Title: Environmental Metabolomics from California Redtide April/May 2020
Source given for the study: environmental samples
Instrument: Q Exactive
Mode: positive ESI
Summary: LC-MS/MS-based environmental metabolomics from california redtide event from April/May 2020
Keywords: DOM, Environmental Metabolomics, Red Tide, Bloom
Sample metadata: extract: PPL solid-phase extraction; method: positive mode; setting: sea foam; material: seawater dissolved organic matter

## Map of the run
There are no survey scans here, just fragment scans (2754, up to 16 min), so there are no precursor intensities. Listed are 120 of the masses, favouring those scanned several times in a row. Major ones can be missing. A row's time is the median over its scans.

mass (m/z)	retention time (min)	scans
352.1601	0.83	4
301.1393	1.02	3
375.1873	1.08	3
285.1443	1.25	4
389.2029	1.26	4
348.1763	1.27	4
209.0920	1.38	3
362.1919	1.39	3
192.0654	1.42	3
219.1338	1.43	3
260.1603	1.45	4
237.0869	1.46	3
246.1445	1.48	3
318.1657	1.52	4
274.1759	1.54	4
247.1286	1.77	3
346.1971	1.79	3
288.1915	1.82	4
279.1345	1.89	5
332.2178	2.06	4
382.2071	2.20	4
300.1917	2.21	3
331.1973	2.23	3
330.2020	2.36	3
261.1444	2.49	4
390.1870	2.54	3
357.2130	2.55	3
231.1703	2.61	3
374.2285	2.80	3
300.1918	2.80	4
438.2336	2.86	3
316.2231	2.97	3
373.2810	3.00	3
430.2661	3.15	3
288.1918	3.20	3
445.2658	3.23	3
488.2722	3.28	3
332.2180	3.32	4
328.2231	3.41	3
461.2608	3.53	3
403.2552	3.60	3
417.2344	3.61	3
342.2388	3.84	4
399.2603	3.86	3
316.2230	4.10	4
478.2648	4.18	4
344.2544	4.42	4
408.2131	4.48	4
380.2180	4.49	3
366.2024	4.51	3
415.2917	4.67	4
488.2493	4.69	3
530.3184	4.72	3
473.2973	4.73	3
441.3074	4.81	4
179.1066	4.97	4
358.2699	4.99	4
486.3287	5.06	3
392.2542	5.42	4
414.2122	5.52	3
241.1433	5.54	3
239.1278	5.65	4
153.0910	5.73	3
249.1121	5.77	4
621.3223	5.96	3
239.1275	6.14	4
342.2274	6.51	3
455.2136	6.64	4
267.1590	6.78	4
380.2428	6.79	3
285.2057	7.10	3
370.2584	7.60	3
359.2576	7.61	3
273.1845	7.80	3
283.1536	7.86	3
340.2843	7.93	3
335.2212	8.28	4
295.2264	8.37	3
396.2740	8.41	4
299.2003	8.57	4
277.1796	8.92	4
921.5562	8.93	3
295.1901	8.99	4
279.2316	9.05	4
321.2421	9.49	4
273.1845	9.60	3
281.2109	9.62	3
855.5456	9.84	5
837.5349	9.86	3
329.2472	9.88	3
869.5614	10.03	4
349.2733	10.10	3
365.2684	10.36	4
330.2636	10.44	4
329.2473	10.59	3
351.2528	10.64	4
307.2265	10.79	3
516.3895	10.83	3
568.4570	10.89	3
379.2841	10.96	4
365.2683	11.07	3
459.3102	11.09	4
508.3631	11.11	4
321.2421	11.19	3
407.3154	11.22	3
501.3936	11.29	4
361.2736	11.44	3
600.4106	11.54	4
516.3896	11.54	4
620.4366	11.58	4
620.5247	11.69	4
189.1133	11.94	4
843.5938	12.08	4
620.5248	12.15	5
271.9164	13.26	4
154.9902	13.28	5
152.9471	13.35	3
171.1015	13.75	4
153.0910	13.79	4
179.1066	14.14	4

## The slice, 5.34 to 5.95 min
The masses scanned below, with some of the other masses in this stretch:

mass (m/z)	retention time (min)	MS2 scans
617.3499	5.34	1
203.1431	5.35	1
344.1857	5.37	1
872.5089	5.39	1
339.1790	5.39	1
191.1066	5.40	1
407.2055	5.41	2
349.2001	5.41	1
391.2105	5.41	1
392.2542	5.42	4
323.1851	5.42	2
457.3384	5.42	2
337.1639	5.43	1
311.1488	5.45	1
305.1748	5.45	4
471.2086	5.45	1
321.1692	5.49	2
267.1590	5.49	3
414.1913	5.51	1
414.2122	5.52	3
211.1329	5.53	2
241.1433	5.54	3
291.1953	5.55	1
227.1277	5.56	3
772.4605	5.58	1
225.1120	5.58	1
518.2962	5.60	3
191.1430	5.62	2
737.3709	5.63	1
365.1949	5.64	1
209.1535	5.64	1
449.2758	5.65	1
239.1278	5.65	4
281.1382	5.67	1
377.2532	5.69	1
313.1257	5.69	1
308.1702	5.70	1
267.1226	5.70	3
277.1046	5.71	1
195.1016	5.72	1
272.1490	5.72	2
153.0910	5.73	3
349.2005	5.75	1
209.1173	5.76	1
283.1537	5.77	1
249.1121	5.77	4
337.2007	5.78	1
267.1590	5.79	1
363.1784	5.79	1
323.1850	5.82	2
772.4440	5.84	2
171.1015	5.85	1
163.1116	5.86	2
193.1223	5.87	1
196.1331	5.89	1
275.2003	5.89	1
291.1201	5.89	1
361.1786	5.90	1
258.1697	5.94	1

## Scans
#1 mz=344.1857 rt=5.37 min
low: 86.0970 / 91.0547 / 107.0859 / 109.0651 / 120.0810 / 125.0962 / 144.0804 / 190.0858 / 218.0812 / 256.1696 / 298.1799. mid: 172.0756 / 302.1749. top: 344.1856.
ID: Ion formula C20H26NO4+; adduct and structure open. (p = 1.00).
Peaks: 344.1856 C20H26NO4+ precursor | 302.1749 C18H24NO3+ | 298.1799 C19H24NO2+ | 256.1696 C17H22NO+ | 218.0812 C12H12NO3+ | 190.0858 C11H12NO2+ | 172.0756 C11H10NO+ | 144.0804 C10H10N+ | 125.0962 C8H13O+ | 120.0810 C8H10N+ | 109.0651 C7H9O+ | 107.0859 C8H11+ | 91.0547 C7H7+ | 86.0970 C5H12N+

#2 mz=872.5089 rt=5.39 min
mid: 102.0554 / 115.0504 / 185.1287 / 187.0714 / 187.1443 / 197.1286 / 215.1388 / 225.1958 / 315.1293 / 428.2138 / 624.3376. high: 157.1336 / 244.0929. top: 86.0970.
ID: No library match. No confident formula. Fragments with one fitting formula: 157.1336 C8H17N2O+, 115.0504 C4H7N2O2+, 102.0554 C4H8NO2+, 86.0970 C5H12N+.

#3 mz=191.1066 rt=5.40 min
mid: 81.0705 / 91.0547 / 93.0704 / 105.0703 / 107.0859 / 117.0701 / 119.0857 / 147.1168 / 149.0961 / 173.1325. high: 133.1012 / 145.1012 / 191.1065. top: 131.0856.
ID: Ion formula C12H15O2+; adduct and structure open. (p = 1.00).
Peaks: 191.1065 C12H15O2+ precursor | 149.0961 C10H13O+ | 147.1168 C11H15+ | 119.0857 C9H11+ | 117.0701 C9H9+ | 107.0859 C8H11+ | 105.0703 C8H9+ | 93.0704 C7H9+ | 91.0547 C7H7+ | 81.0705 C6H9+

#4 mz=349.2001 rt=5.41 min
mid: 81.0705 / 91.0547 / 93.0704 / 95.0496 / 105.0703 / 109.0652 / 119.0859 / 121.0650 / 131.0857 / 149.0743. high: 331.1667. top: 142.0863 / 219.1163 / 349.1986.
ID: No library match. No confident formula. Fragments with one fitting formula: 142.0863 C7H12NO2+, 121.0650 C8H9O+, 119.0859 C9H11+, 109.0652 C7H9O+, 105.0703 C8H9+, 95.0496 C6H7O+, 93.0704 C7H9+, 91.0547 C7H7+, 81.0705 C6H9+.

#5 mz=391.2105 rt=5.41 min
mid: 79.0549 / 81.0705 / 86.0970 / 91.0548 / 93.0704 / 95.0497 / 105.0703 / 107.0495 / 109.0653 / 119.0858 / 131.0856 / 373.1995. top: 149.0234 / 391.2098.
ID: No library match. No confident formula. Fragments with one fitting formula: 119.0858 C9H11+, 109.0653 C7H9O+, 107.0495 C7H7O+, 105.0703 C8H9+, 95.0497 C6H7O+, 93.0704 C7H9+, 91.0548 C7H7+, 86.0970 C5H12N+, 81.0705 C6H9+.

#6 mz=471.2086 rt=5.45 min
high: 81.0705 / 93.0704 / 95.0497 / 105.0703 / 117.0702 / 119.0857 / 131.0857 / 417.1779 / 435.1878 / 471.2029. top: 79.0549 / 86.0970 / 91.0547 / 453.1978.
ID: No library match. No confident formula. Precursor loses 2 H2O to 435.1878, 3 H2O to 417.1779. Fragments with one fitting formula: 119.0857 C9H11+, 117.0702 C9H9+, 105.0703 C8H9+, 95.0497 C6H7O+, 93.0704 C7H9+, 91.0547 C7H7+, 86.0970 C5H12N+.

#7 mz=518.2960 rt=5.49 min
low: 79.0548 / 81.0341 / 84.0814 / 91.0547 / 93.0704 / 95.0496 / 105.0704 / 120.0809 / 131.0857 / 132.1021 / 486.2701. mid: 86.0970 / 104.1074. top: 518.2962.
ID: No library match. Formula candidates: C25H44NO10+, score 0.81. Assuming C25H44NO10+: fragments: 486.2701 C24H40NO9+, 105.0704 C8H9+, 95.0496 C6H7O+, 93.0704 C7H9+, 91.0547 C7H7+, 81.0341 C5H5O+, 79.0548 C6H7+. Precursor loses CH4O to 486.2701.

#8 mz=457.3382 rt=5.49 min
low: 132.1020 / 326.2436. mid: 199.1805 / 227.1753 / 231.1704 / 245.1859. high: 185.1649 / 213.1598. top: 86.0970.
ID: Likely formula C23H44N4O5 ([M+H]+, ion C23H45N4O5+). (p = 0.97).
Peaks: 326.2436 C17H32N3O3+ | 245.1859 C12H25N2O3+ | 231.1704 C11H23N2O3+ | 227.1753 C12H23N2O2+ | 213.1598 C11H21N2O2+ | 199.1805 C11H23N2O+ | 185.1649 C10H21N2O+ | 132.1020 C6H14NO2+ | 86.0970 C5H12N+

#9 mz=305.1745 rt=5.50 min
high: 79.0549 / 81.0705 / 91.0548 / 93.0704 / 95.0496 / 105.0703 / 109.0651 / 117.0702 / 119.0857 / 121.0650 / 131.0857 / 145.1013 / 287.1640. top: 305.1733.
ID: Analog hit: 4-Androsten-11beta-ol-3,17-dione | CC12CC(O)C3C(CCC4=CC(=O)CCC43C)C1CCC2=O | [M+H]+ | delta +1.9793 | +O -CH2. 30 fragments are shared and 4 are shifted. Ion C18H25O4+, neutral C18H24O4. Treat the relationship as a lead only.
Peaks: 305.1733 C18H25O4+ precursor | 121.0650 C8H9O+ | 119.0857 C9H11+ | 117.0702 C9H9+ | 109.0651 C7H9O+ | 105.0703 C8H9+ | 95.0496 C6H7O+ | 93.0704 C7H9+ | 91.0548 C7H7+ | 81.0705 C6H9+ | 79.0549 C6H7+

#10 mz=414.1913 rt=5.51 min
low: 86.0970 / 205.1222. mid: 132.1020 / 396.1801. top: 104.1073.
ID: Formula only (level 4): ion C23H28NO6+; adduct uncertain.
Peaks: 396.1801 C23H26NO5+ | 205.1222 C13H17O2+ | 132.1020 C6H14NO2+ | 104.1073 C5H14NO+ | 86.0970 C5H12N+

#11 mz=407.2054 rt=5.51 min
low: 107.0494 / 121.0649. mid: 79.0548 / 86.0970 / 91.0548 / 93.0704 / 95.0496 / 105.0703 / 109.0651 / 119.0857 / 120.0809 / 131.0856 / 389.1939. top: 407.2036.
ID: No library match. No confident formula. Fragments with one fitting formula: 121.0649 C8H9O+, 120.0809 C8H10N+, 119.0857 C9H11+, 109.0651 C7H9O+, 107.0494 C7H7O+, 105.0703 C8H9+, 95.0496 C6H7O+, 93.0704 C7H9+, 91.0548 C7H7+, 86.0970 C5H12N+, 79.0548 C6H7+.

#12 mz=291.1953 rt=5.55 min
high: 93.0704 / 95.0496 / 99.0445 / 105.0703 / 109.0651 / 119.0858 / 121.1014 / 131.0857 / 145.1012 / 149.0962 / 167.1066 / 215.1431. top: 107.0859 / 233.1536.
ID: Ion formula C18H27O3+; adduct and structure open. (p = 1.00).
Peaks: 233.1536 C15H21O2+ | 215.1431 C15H19O+ | 167.1066 C10H15O2+ | 149.0962 C10H13O+ | 119.0858 C9H11+ | 109.0651 C7H9O+ | 107.0859 C8H11+ | 105.0703 C8H9+ | 99.0445 C5H7O2+ | 95.0496 C6H7O+ | 93.0704 C7H9+

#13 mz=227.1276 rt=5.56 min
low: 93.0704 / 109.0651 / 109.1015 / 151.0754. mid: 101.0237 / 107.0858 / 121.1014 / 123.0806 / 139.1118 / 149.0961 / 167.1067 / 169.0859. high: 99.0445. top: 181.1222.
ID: Likely formula C12H18O4 ([M+H]+, ion C12H19O4+). (p = 0.84).
Peaks: 181.1222 C11H17O2+ | 169.0859 C9H13O3+ | 167.1067 C10H15O2+ | 151.0754 C9H11O2+ | 149.0961 C10H13O+ | 139.1118 C9H15O+ | 109.1015 C8H13+ | 109.0651 C7H9O+ | 107.0858 C8H11+ | 101.0237 C4H5O3+ | 99.0445 C5H7O2+ | 93.0704 C7H9+

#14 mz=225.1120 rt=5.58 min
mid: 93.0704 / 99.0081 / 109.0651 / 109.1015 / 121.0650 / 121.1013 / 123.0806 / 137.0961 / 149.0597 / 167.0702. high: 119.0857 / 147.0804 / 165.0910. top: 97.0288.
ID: Ion formula C12H17O4+; adduct and structure open. (p = 0.99).
Peaks: 167.0702 C9H11O3+ | 165.0910 C10H13O2+ | 149.0597 C9H9O2+ | 147.0804 C10H11O+ | 137.0961 C9H13O+ | 121.0650 C8H9O+ | 119.0857 C9H11+ | 109.1015 C8H13+ | 109.0651 C7H9O+ | 99.0081 C4H3O3+ | 97.0288 C5H5O2+ | 93.0704 C7H9+

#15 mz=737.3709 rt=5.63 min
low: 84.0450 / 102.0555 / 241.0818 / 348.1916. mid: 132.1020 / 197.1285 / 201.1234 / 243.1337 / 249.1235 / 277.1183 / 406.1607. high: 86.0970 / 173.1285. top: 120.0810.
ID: Likely formula C34H52N6O12 ([M+H]+, ion C34H53N6O12+). (p = 0.99).
Peaks: 406.1607 C19H24N3O7+ | 348.1916 C18H26N3O4+ | 277.1183 C14H17N2O4+ | 249.1235 C13H17N2O3+ | 243.1337 C11H19N2O4+ | 241.0818 C10H13N2O5+ | 201.1234 C9H17N2O3+ | 197.1285 C10H17N2O2+ | 173.1285 C8H17N2O2+ | 132.1020 C6H14NO2+ | 120.0810 C8H10N+ | 102.0555 C4H8NO2+ | 86.0970 C5H12N+ | 84.0450 C4H6NO+

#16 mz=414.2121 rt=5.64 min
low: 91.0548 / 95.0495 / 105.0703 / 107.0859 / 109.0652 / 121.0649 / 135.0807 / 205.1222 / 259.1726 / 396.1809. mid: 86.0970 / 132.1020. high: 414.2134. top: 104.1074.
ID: Tentative composition C20H32NO8+. Another ion of the same compound would help confirm this. (p = 0.76).
Peaks: 414.2134 C20H32NO8+ precursor | 205.1222 C13H17O2+ | 135.0807 C9H11O+ | 132.1020 C6H14NO2+ | 109.0652 C7H9O+ | 107.0859 C8H11+ | 105.0703 C8H9+ | 104.1074 C5H14NO+ | 95.0495 C6H7O+ | 91.0548 C7H7+ | 86.0970 C5H12N+

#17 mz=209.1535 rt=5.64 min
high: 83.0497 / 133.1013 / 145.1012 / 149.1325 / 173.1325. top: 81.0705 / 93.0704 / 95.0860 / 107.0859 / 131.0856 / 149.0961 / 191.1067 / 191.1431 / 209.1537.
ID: Ion formula C13H21O2+; adduct and structure open. (p = 1.00).
Peaks: 209.1537 C13H21O2+ precursor | 191.1431 C13H19O+ | 173.1325 C13H17+ | 149.1325 C11H17+ | 149.0961 C10H13O+ | 107.0859 C8H11+ | 95.0860 C7H11+ | 93.0704 C7H9+ | 83.0497 C5H7O+ | 81.0705 C6H9+

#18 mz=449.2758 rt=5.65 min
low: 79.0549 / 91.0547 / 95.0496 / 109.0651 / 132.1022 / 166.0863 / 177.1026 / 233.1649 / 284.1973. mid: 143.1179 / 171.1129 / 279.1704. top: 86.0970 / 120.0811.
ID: Likely formula C23H36N4O5 ([M+H]+, ion C23H37N4O5+). (p = 0.96).
Peaks: 284.1973 C14H26N3O3+ | 279.1704 C15H23N2O3+ | 233.1649 C14H21N2O+ | 177.1026 C10H13N2O+ | 171.1129 C8H15N2O2+ | 166.0863 C9H12NO2+ | 143.1179 C7H15N2O+ | 132.1022 C6H14NO2+ | 120.0811 C8H10N+ | 86.0970 C5H12N+

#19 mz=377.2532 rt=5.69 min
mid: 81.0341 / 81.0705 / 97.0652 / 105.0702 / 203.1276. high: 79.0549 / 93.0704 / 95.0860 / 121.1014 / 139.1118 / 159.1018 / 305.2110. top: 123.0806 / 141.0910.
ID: Likely formula C19H36O7 ([M+H]+, ion C19H37O7+). (p = 0.78).
Peaks: 305.2110 C19H29O3+ | 203.1276 C10H19O4+ | 159.1018 C8H15O3+ | 141.0910 C8H13O2+ | 139.1118 C9H15O+ | 105.0702 C8H9+ | 97.0652 C6H9O+ | 95.0860 C7H11+ | 93.0704 C7H9+ | 81.0705 C6H9+ | 81.0341 C5H5O+ | 79.0549 C6H7+

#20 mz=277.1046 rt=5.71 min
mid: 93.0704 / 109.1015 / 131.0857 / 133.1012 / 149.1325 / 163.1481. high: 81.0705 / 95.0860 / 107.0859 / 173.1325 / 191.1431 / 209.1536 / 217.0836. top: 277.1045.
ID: Likely formula C13H18O5 ([M+Na]+, ion C13H18NaO5+). (p = 0.98).
Peaks: 277.1045 C13H18NaO5+ precursor | 217.0836 C11H14NaO3+ | 149.1325 C11H17+ | 109.1015 C8H13+ | 107.0859 C8H11+ | 95.0860 C7H11+ | 93.0704 C7H9+ | 81.0705 C6H9+

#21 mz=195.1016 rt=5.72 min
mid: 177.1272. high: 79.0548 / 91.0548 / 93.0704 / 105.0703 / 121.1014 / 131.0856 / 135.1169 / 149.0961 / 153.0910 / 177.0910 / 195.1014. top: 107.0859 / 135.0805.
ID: Ion formula C11H15O3+; adduct and structure open. (p = 1.00).
Peaks: 195.1014 C11H15O3+ precursor | 177.0910 C11H13O2+ | 153.0910 C9H13O2+ | 149.0961 C10H13O+ | 135.0805 C9H11O+ | 107.0859 C8H11+ | 105.0703 C8H9+ | 93.0704 C7H9+ | 91.0548 C7H7+ | 79.0548 C6H7+

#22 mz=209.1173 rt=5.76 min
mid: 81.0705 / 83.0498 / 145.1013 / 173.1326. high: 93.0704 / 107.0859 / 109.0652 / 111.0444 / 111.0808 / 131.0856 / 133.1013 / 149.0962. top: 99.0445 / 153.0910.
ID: Ion formula C12H17O3+; adduct and structure open. (p = 1.00).
Peaks: 153.0910 C9H13O2+ | 149.0962 C10H13O+ | 111.0808 C7H11O+ | 111.0444 C6H7O2+ | 109.0652 C7H9O+ | 107.0859 C8H11+ | 99.0445 C5H7O2+ | 93.0704 C7H9+ | 83.0498 C5H7O+ | 81.0705 C6H9+

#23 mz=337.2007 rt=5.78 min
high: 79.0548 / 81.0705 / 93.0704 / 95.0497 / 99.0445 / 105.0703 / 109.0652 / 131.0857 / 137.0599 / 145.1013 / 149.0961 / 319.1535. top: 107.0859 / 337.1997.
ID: Level 4: C19H29O5+.
Peaks: 337.1997 C19H29O5+ precursor | 149.0961 C10H13O+ | 137.0599 C8H9O2+ | 109.0652 C7H9O+ | 107.0859 C8H11+ | 105.0703 C8H9+ | 99.0445 C5H7O2+ | 95.0497 C6H7O+ | 93.0704 C7H9+ | 81.0705 C6H9+ | 79.0548 C6H7+

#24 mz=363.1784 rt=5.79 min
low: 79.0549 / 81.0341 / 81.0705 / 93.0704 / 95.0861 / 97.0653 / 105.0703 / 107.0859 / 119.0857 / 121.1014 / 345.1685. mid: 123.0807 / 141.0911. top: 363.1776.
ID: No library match. No confident formula. Precursor loses H2O to 345.1685. Fragments with one fitting formula: 141.0911 C8H13O2+, 119.0857 C9H11+, 107.0859 C8H11+, 105.0703 C8H9+, 97.0653 C6H9O+, 95.0861 C7H11+, 93.0704 C7H9+, 81.0341 C5H5O+.

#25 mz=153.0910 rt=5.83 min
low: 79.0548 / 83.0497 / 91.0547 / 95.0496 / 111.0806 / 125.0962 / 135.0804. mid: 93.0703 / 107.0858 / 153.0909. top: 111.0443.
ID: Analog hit: 2-Methyl-5-(prop-1-en-2-yl)cyclohex-3-enone | C=C(C)C1C=CC(C)C(=O)C1 | [M+H]+ | delta +1.9793 | +O -CH2. 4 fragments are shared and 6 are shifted. So [M+H]+ of C9H12O2. Treat the relationship as a lead only.
Peaks: 153.0909 C9H13O2+ precursor | 135.0804 C9H11O+ | 125.0962 C8H13O+ | 111.0806 C7H11O+ | 111.0443 C6H7O2+ | 107.0858 C8H11+ | 95.0496 C6H7O+ | 93.0703 C7H9+ | 91.0547 C7H7+ | 83.0497 C5H7O+

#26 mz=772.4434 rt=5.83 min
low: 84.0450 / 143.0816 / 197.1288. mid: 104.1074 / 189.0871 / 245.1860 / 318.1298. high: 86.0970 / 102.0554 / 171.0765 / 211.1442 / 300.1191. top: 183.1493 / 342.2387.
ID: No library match. No confident formula. Fragments with one fitting formula: 171.0765 C7H11N2O3+, 143.0816 C6H11N2O2+, 104.1074 C5H14NO+, 102.0554 C4H8NO2+, 86.0970 C5H12N+, 84.0450 C4H6NO+.

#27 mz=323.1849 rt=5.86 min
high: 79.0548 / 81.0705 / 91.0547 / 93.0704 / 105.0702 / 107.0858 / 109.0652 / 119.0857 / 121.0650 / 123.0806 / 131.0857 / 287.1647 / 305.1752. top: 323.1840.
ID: Ion formula C18H27O5+; adduct and structure open. (p = 0.99).
Peaks: 323.1840 C18H27O5+ precursor | 305.1752 C18H25O4+ | 287.1647 C18H23O3+ | 121.0650 C8H9O+ | 119.0857 C9H11+ | 109.0652 C7H9O+ | 107.0858 C8H11+ | 105.0702 C8H9+ | 93.0704 C7H9+ | 91.0547 C7H7+ | 81.0705 C6H9+ | 79.0548 C6H7+

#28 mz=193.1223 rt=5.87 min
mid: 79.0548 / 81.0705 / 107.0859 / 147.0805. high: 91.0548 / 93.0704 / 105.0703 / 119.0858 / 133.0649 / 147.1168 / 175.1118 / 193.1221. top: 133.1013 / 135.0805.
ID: Ion formula C12H17O2+; adduct and structure open. (p = 1.00).
Peaks: 193.1221 C12H17O2+ precursor | 175.1118 C12H15O+ | 147.1168 C11H15+ | 147.0805 C10H11O+ | 135.0805 C9H11O+ | 133.0649 C9H9O+ | 119.0858 C9H11+ | 107.0859 C8H11+ | 105.0703 C8H9+ | 93.0704 C7H9+ | 91.0548 C7H7+ | 81.0705 C6H9+ | 79.0548 C6H7+

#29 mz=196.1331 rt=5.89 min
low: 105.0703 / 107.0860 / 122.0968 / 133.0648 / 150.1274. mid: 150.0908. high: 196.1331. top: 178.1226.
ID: Ion formula C11H18NO2+; adduct and structure open. (p = 1.00).
Peaks: 196.1331 C11H18NO2+ precursor | 178.1226 C11H16NO+ | 150.1274 C10H16N+ | 150.0908 C9H12NO+ | 122.0968 C8H12N+ | 105.0703 C8H9+

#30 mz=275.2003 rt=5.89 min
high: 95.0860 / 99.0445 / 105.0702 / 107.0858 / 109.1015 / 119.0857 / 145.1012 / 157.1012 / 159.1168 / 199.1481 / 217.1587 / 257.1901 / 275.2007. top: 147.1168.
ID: Ion formula C18H27O2+; adduct and structure open. (p = 1.00).
Peaks: 275.2007 C18H27O2+ precursor | 257.1901 C18H25O+ | 217.1587 C15H21O+ | 199.1481 C15H19+ | 159.1168 C12H15+ | 157.1012 C12H13+ | 147.1168 C11H15+ | 119.0857 C9H11+ | 109.1015 C8H13+ | 107.0858 C8H11+ | 105.0702 C8H9+ | 99.0445 C5H7O2+ | 95.0860 C7H11+

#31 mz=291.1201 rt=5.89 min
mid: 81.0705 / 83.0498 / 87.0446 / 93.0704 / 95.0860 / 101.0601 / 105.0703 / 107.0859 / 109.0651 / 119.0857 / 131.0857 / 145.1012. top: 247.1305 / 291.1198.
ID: Tentative composition C14H20NaO5+. (p = 0.84).
Peaks: 291.1198 C14H20NaO5+ precursor | 247.1305 C13H20NaO3+ | 119.0857 C9H11+ | 109.0651 C7H9O+ | 107.0859 C8H11+ | 105.0703 C8H9+ | 101.0601 C5H9O2+ | 95.0860 C7H11+ | 93.0704 C7H9+ | 87.0446 C4H7O2+ | 83.0498 C5H7O+ | 81.0705 C6H9+

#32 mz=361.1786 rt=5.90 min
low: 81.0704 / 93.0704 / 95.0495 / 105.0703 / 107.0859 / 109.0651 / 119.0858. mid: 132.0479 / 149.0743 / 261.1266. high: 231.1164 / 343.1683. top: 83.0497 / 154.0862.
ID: Tentatively CC(C)=CC(=O)SCCNC(=O)CCNC(=O)C(O)C(C)(C)CO or a related isomer (C16H28N2O5S, [M+H]+). (p = 0.50).
Peaks: 343.1683 C16H27N2O4S+ | 261.1266 C11H21N2O3S+ | 231.1164 C10H19N2O2S+ | 154.0862 C8H12NO2+ | 149.0743 C5H13N2OS+ | 132.0479 C5H10NOS+ | 119.0858 C9H11+ | 109.0651 C7H9O+ | 107.0859 C8H11+ | 105.0703 C8H9+ | 95.0495 C6H7O+ | 93.0704 C7H9+ | 83.0497 C5H7O+ | 81.0704 C6H9+
Possible structures for C16H28N2O5S [M+H]+ (probability): CC(C)=CC(=O)SCCNC(=O)CCNC(=O)C(O)C(C)(C)CO (0.10) | something else (0.90)

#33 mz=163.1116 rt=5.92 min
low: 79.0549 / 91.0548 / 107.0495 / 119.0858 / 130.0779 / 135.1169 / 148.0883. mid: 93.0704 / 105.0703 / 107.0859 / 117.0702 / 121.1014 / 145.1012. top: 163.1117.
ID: Ion formula C11H15O+; adduct and structure open. (p = 1.00).
Peaks: 163.1117 C11H15O+ precursor | 148.0883 C10H12O+• | 135.1169 C10H15+ | 130.0779 C10H10+• | 119.0858 C9H11+ | 117.0702 C9H9+ | 107.0859 C8H11+ | 107.0495 C7H7O+ | 105.0703 C8H9+ | 93.0704 C7H9+ | 91.0548 C7H7+ | 79.0549 C6H7+

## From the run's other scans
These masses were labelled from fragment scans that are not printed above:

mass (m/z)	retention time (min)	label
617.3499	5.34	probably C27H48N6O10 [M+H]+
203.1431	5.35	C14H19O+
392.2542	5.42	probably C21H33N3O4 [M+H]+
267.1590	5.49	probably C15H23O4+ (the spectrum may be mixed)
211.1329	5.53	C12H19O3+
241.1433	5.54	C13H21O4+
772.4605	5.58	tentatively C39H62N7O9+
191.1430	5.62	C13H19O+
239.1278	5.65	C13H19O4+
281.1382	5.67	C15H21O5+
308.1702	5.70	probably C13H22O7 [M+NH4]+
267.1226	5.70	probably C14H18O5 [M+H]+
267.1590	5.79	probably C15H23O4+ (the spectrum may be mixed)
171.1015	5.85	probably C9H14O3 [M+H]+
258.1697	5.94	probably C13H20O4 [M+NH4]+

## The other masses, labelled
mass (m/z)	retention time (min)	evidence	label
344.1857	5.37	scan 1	C20H26NO4+
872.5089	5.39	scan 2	unlabelled
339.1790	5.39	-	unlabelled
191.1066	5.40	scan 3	C12H15O2+
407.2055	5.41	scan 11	unlabelled
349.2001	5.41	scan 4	unlabelled
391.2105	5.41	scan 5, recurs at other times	unlabelled (perhaps background, or a peak's tail)
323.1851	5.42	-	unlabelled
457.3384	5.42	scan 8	probably C23H44N4O5 [M+H]+
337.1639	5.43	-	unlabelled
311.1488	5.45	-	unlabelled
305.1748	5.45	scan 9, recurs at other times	probably C18H24O4 [M+H]+ (perhaps background, or a peak's tail)
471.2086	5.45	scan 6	unlabelled
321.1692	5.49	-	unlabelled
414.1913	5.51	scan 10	C23H28NO6+
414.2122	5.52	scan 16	tentatively C20H32NO8+
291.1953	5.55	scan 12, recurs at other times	C18H27O3+ (perhaps background, or a peak's tail)
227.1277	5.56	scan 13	probably C12H18O4 [M+H]+
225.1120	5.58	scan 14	C12H17O4+
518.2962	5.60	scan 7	unlabelled
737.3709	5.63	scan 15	probably C34H52N6O12 [M+H]+
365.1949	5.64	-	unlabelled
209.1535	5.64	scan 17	C13H21O2+
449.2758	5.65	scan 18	probably C23H36N4O5 [M+H]+
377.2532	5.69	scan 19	probably C19H36O7 [M+H]+
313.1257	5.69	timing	probably [M+Na]+ of the molecule that gives 308.1702 (C13H22O7)
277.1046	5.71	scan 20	probably C13H18O5 [M+Na]+
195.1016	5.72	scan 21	C11H15O3+
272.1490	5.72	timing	probably [M+NH4]+ of the molecule that gives 277.1046 (C13H18O5)
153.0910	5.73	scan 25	probably C9H12O2 [M+H]+
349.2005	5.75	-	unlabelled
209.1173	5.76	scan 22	C12H17O3+
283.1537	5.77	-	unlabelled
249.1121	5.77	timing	probably [M+H-H2O]+ of the molecule that gives 267.1226 (C14H18O5)
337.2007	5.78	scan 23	C19H29O5+
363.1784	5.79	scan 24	unlabelled
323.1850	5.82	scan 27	C18H27O5+
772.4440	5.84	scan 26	unlabelled
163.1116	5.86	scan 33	C11H15O+
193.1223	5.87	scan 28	C12H17O2+
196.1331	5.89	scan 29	C11H18NO2+
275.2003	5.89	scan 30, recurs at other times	C18H27O2+ (perhaps background, or a peak's tail)
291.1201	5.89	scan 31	tentatively C14H20NaO5+
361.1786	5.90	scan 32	tentatively CC(C)=CC(=O)SCCNC(=O)CCNC(=O)C(O)C(C)(C)CO or an isomer, C16H28N2O5S [M+H]+

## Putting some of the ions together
- At 5.70 min, 2 masses probably come from one molecule, C13H22O7: 308.1702 [M+NH4]+ and 313.1257 [M+Na]+.
- At 5.70 min, 2 masses probably come from one molecule, C14H18O5: 267.1226 [M+H]+ and 249.1121 [M+H-H2O]+.
- At 5.71 min, 2 masses probably come from one molecule, C13H18O5: 277.1046 [M+Na]+ and 272.1490 [M+NH4]+.